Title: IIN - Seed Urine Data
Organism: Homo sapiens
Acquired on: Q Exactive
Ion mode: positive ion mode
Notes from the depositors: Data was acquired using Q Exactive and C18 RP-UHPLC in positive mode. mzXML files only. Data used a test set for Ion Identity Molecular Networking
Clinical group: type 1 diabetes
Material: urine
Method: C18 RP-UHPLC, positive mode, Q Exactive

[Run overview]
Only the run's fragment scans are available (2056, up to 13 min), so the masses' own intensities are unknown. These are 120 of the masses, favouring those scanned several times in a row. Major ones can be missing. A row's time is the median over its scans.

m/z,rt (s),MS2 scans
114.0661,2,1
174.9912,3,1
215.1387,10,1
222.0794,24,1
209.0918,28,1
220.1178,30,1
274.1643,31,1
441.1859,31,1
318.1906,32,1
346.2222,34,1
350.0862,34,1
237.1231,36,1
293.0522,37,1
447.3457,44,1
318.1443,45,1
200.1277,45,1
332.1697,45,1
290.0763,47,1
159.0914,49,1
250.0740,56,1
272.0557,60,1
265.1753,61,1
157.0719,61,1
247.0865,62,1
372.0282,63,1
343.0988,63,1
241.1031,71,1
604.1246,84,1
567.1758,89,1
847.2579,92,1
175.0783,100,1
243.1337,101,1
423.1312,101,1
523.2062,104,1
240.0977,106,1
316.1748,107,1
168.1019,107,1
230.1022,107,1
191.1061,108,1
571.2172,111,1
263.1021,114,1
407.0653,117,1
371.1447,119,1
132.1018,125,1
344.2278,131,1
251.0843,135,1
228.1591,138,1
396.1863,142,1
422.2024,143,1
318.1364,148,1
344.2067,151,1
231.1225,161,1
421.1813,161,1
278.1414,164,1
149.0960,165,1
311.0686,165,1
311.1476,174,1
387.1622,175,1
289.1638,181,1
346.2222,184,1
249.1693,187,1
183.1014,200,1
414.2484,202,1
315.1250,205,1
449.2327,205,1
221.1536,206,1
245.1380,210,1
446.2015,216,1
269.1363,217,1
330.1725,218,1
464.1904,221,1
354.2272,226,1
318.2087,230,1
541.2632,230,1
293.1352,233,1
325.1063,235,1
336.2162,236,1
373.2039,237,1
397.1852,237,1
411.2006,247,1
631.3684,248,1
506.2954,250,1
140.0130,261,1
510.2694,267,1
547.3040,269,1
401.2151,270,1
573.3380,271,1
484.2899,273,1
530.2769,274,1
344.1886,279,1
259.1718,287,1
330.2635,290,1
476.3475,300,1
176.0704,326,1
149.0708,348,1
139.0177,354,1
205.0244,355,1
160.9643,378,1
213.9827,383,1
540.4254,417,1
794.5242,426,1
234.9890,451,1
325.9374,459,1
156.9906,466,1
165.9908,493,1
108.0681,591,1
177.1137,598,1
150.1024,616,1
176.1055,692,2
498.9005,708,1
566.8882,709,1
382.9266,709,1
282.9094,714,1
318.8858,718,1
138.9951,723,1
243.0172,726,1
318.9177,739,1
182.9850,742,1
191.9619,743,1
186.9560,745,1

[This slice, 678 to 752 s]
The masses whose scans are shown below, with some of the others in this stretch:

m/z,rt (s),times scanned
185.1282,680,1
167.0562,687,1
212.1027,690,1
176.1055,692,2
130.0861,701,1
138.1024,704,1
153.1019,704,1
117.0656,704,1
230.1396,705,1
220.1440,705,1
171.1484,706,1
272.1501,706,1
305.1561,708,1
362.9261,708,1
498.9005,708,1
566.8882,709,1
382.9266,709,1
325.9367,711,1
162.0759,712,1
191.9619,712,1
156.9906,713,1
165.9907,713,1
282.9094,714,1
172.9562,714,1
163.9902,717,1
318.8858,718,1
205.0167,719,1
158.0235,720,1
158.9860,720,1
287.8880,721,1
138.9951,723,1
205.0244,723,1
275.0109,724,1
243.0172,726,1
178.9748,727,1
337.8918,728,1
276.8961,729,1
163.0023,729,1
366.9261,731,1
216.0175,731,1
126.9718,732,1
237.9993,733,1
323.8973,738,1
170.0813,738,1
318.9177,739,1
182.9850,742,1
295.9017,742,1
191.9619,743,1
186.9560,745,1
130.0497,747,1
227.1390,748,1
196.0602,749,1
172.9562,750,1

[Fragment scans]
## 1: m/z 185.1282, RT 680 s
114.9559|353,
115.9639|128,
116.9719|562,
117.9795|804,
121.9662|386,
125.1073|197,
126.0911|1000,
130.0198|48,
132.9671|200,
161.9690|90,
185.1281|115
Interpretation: Tentatively N-[3-(2-oxopyrrolidin-1-yl)propyl]acetamide, CC(=O)NCCCN1CCCC1=O (C9H16N2O2, [M+H]+). Much of the strong signal is not assigned to this ion.

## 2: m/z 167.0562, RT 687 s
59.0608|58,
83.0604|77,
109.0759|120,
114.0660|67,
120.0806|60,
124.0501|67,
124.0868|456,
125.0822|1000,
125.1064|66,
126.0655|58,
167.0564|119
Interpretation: Ion formula probably C6H7N4O2+. The call may need more than this one scan. Much of the strong signal is not assigned to this ion.

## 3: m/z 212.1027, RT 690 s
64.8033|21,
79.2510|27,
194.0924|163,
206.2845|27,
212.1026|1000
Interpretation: Composition C9H14N3O3+; not identified further. A better scan would help confirm this. Confidence 0.97.
Assigned peaks: 194.0924 C9H12N3O2+ (H2O lost); 212.1026 C9H14N3O3+ precursor

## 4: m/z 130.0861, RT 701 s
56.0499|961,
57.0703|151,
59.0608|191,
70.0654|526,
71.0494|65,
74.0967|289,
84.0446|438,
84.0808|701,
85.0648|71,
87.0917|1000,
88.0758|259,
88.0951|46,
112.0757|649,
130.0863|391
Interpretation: C6H12NO2+; most likely C6H11NO2 as [M+H]+. No structure assigned. Confidence 0.87.
Assigned peaks: 56.0499 C3H6N+ (C3H6O2 lost); 57.0703 C4H9+ (C2H3NO2 lost); 70.0654 C4H8N+ (C2H4O2 lost); 71.0494 C4H7O+ (C2H5NO lost); 74.0967 C4H12N+ (C2O2 lost); 84.0446 C4H6NO+ (C2H6O lost); 84.0808 C5H10N+ (CH2O2 lost); 85.0648 C5H9O+ (CH3NO lost); 88.0758 C4H10NO+ (C2H2O lost); 112.0757 C6H10NO+ (H2O lost); 130.0863 C6H12NO2+ precursor

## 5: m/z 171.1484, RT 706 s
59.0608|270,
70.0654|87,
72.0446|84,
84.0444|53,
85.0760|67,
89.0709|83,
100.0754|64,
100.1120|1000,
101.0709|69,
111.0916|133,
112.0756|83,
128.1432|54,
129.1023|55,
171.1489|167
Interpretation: C9H19N2O+; most likely C9H18N2O as [M+H]+. No structure assigned. Confidence 0.84.
Assigned peaks: 59.0608 C2H7N2+; 70.0654 C4H8N+; 72.0446 C3H6NO+ (C6H13N lost); 84.0444 C4H6NO+ (C5H13N lost); 85.0760 C4H9N2+ (C5H10O lost); 89.0709 C3H9N2O+ (C6H10 lost); 100.0754 C5H10NO+ (C4H9N lost); 100.1120 C6H14N+ (C3H5NO lost); 101.0709 C4H9N2O+ (C5H10 lost); 111.0916 C6H11N2+ (C3H8O lost); 112.0756 C6H10NO+ (C3H9N lost); 128.1432 C8H18N+ (HNCO lost); 129.1023 C6H13N2O+ (C3H6 lost); 171.1489 C9H19N2O+ precursor

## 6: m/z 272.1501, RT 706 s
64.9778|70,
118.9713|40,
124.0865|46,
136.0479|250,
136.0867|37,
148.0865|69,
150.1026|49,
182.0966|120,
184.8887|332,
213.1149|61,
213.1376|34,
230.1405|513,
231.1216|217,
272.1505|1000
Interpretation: Composition C14H18N5O+; not identified further. This ion alone may not settle the call.

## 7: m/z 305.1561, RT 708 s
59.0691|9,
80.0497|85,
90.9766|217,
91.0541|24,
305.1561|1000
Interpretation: Ion formula probably C12H26NaO7+. This ion alone may not settle the call.

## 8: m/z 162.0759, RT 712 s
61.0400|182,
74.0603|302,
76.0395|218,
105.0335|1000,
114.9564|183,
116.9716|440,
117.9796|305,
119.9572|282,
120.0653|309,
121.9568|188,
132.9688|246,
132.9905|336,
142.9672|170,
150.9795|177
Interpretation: C6H12NO4+; most likely C6H11NO4 as [M+H]+. No structure assigned. Much of the strong signal is not assigned to this ion.

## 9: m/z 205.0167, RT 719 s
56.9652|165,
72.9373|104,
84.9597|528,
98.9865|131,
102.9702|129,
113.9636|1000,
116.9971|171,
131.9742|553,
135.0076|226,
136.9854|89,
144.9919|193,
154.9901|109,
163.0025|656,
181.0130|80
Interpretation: Likely inorganic or metal-containing ion. Confidence 0.80.

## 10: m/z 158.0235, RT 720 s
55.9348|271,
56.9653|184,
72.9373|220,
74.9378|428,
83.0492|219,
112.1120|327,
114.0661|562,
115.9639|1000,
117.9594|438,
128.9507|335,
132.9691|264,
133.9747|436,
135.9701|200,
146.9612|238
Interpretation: Likely inorganic or metal-containing ion. Confidence 0.80.

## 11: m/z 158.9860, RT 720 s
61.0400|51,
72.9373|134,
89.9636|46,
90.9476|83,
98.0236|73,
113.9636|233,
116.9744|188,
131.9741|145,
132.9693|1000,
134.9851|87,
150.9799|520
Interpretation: Likely inorganic or metal-containing ion. Confidence 0.80.

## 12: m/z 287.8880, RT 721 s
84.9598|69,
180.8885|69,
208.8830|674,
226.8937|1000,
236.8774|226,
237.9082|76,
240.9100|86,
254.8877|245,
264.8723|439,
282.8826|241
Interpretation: Likely inorganic or metal-containing ion. Confidence 0.80.

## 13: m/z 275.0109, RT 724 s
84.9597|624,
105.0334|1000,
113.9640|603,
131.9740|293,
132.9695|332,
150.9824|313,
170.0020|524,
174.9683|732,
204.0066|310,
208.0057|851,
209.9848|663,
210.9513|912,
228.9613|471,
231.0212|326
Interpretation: Likely inorganic or metal-containing ion. Confidence 0.80.

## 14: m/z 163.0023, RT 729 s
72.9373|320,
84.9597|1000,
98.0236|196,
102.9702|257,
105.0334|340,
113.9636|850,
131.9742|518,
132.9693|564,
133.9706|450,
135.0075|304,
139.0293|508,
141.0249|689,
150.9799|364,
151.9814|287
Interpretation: Likely inorganic or metal-containing ion. Confidence 0.80.

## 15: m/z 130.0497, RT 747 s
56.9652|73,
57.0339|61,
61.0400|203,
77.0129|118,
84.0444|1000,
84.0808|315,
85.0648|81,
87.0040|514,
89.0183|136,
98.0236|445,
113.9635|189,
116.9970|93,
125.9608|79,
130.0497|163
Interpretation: C5H8NO3+; most likely C5H7NO3 as [M+H]+. No structure assigned.

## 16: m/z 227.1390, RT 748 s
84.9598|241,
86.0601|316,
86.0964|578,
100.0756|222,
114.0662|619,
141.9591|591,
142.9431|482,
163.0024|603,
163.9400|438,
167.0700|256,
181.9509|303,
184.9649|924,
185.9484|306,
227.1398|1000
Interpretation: Ion formula probably C11H19N2O3+. The call may need more than this one scan. Much of the strong signal is not assigned to this ion.

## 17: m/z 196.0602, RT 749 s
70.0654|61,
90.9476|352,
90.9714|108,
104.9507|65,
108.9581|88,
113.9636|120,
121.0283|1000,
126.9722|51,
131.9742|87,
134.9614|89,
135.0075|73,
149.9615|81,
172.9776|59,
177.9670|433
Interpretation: Composition C9H10NO4+; not identified further.

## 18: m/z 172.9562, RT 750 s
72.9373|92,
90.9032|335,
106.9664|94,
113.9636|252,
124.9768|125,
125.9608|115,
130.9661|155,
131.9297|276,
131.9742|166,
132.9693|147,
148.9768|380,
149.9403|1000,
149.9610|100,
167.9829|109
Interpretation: Likely inorganic or metal-containing ion. Confidence 0.80.

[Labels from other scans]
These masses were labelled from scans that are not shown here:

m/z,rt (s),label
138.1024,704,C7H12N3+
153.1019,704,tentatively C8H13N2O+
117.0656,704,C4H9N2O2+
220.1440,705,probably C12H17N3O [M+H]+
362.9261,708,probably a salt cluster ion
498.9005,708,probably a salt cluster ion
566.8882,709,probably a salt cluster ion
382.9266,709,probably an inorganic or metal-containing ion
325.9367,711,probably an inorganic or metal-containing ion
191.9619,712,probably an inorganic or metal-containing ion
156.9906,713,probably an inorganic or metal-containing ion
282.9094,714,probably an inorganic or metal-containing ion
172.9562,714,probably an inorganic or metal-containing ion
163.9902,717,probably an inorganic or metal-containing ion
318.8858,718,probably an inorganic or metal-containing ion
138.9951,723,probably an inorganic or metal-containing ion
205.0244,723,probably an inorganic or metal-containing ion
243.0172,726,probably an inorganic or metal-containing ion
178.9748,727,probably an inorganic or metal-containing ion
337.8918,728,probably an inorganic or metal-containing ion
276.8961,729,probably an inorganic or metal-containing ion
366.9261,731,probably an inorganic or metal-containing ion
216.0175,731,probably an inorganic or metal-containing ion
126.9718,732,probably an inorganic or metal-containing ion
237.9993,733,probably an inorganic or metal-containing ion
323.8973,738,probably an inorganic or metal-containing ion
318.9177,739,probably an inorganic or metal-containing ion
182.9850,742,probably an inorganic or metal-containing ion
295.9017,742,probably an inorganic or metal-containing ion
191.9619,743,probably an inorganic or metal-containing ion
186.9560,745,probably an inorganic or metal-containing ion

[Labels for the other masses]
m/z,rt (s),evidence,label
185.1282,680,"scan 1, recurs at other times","tentatively N-[3-(2-oxopyrrolidin-1-yl)propyl]acetamide, C9H16N2O2 [M+H]+ (the spectrum may be mixed) (perhaps background, or a peak's tail)"
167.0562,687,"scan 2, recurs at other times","tentatively C6H7N4O2+ (the spectrum may be mixed) (perhaps background, or a peak's tail)"
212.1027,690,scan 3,probably C9H14N3O3+
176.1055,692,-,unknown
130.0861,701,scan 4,probably C6H11NO2 [M+H]+
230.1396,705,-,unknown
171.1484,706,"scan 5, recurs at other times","probably C9H18N2O [M+H]+ (perhaps background, or a peak's tail)"
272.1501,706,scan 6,probably C14H18N5O+
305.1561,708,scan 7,tentatively C12H26NaO7+
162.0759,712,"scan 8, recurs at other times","probably C6H11NO4 [M+H]+ (the spectrum may be mixed) (perhaps background, or a peak's tail)"
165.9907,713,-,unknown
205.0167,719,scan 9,probably an inorganic or metal-containing ion
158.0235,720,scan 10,probably an inorganic or metal-containing ion
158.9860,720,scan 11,probably an inorganic or metal-containing ion
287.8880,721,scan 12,probably an inorganic or metal-containing ion
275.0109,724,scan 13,probably an inorganic or metal-containing ion
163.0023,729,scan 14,probably an inorganic or metal-containing ion
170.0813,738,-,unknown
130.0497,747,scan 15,probably C5H7NO3 [M+H]+
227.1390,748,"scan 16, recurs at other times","tentatively C11H19N2O3+ (the spectrum may be mixed) (perhaps background, or a peak's tail)"
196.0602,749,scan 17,probably C9H10NO4+
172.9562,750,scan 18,probably an inorganic or metal-containing ion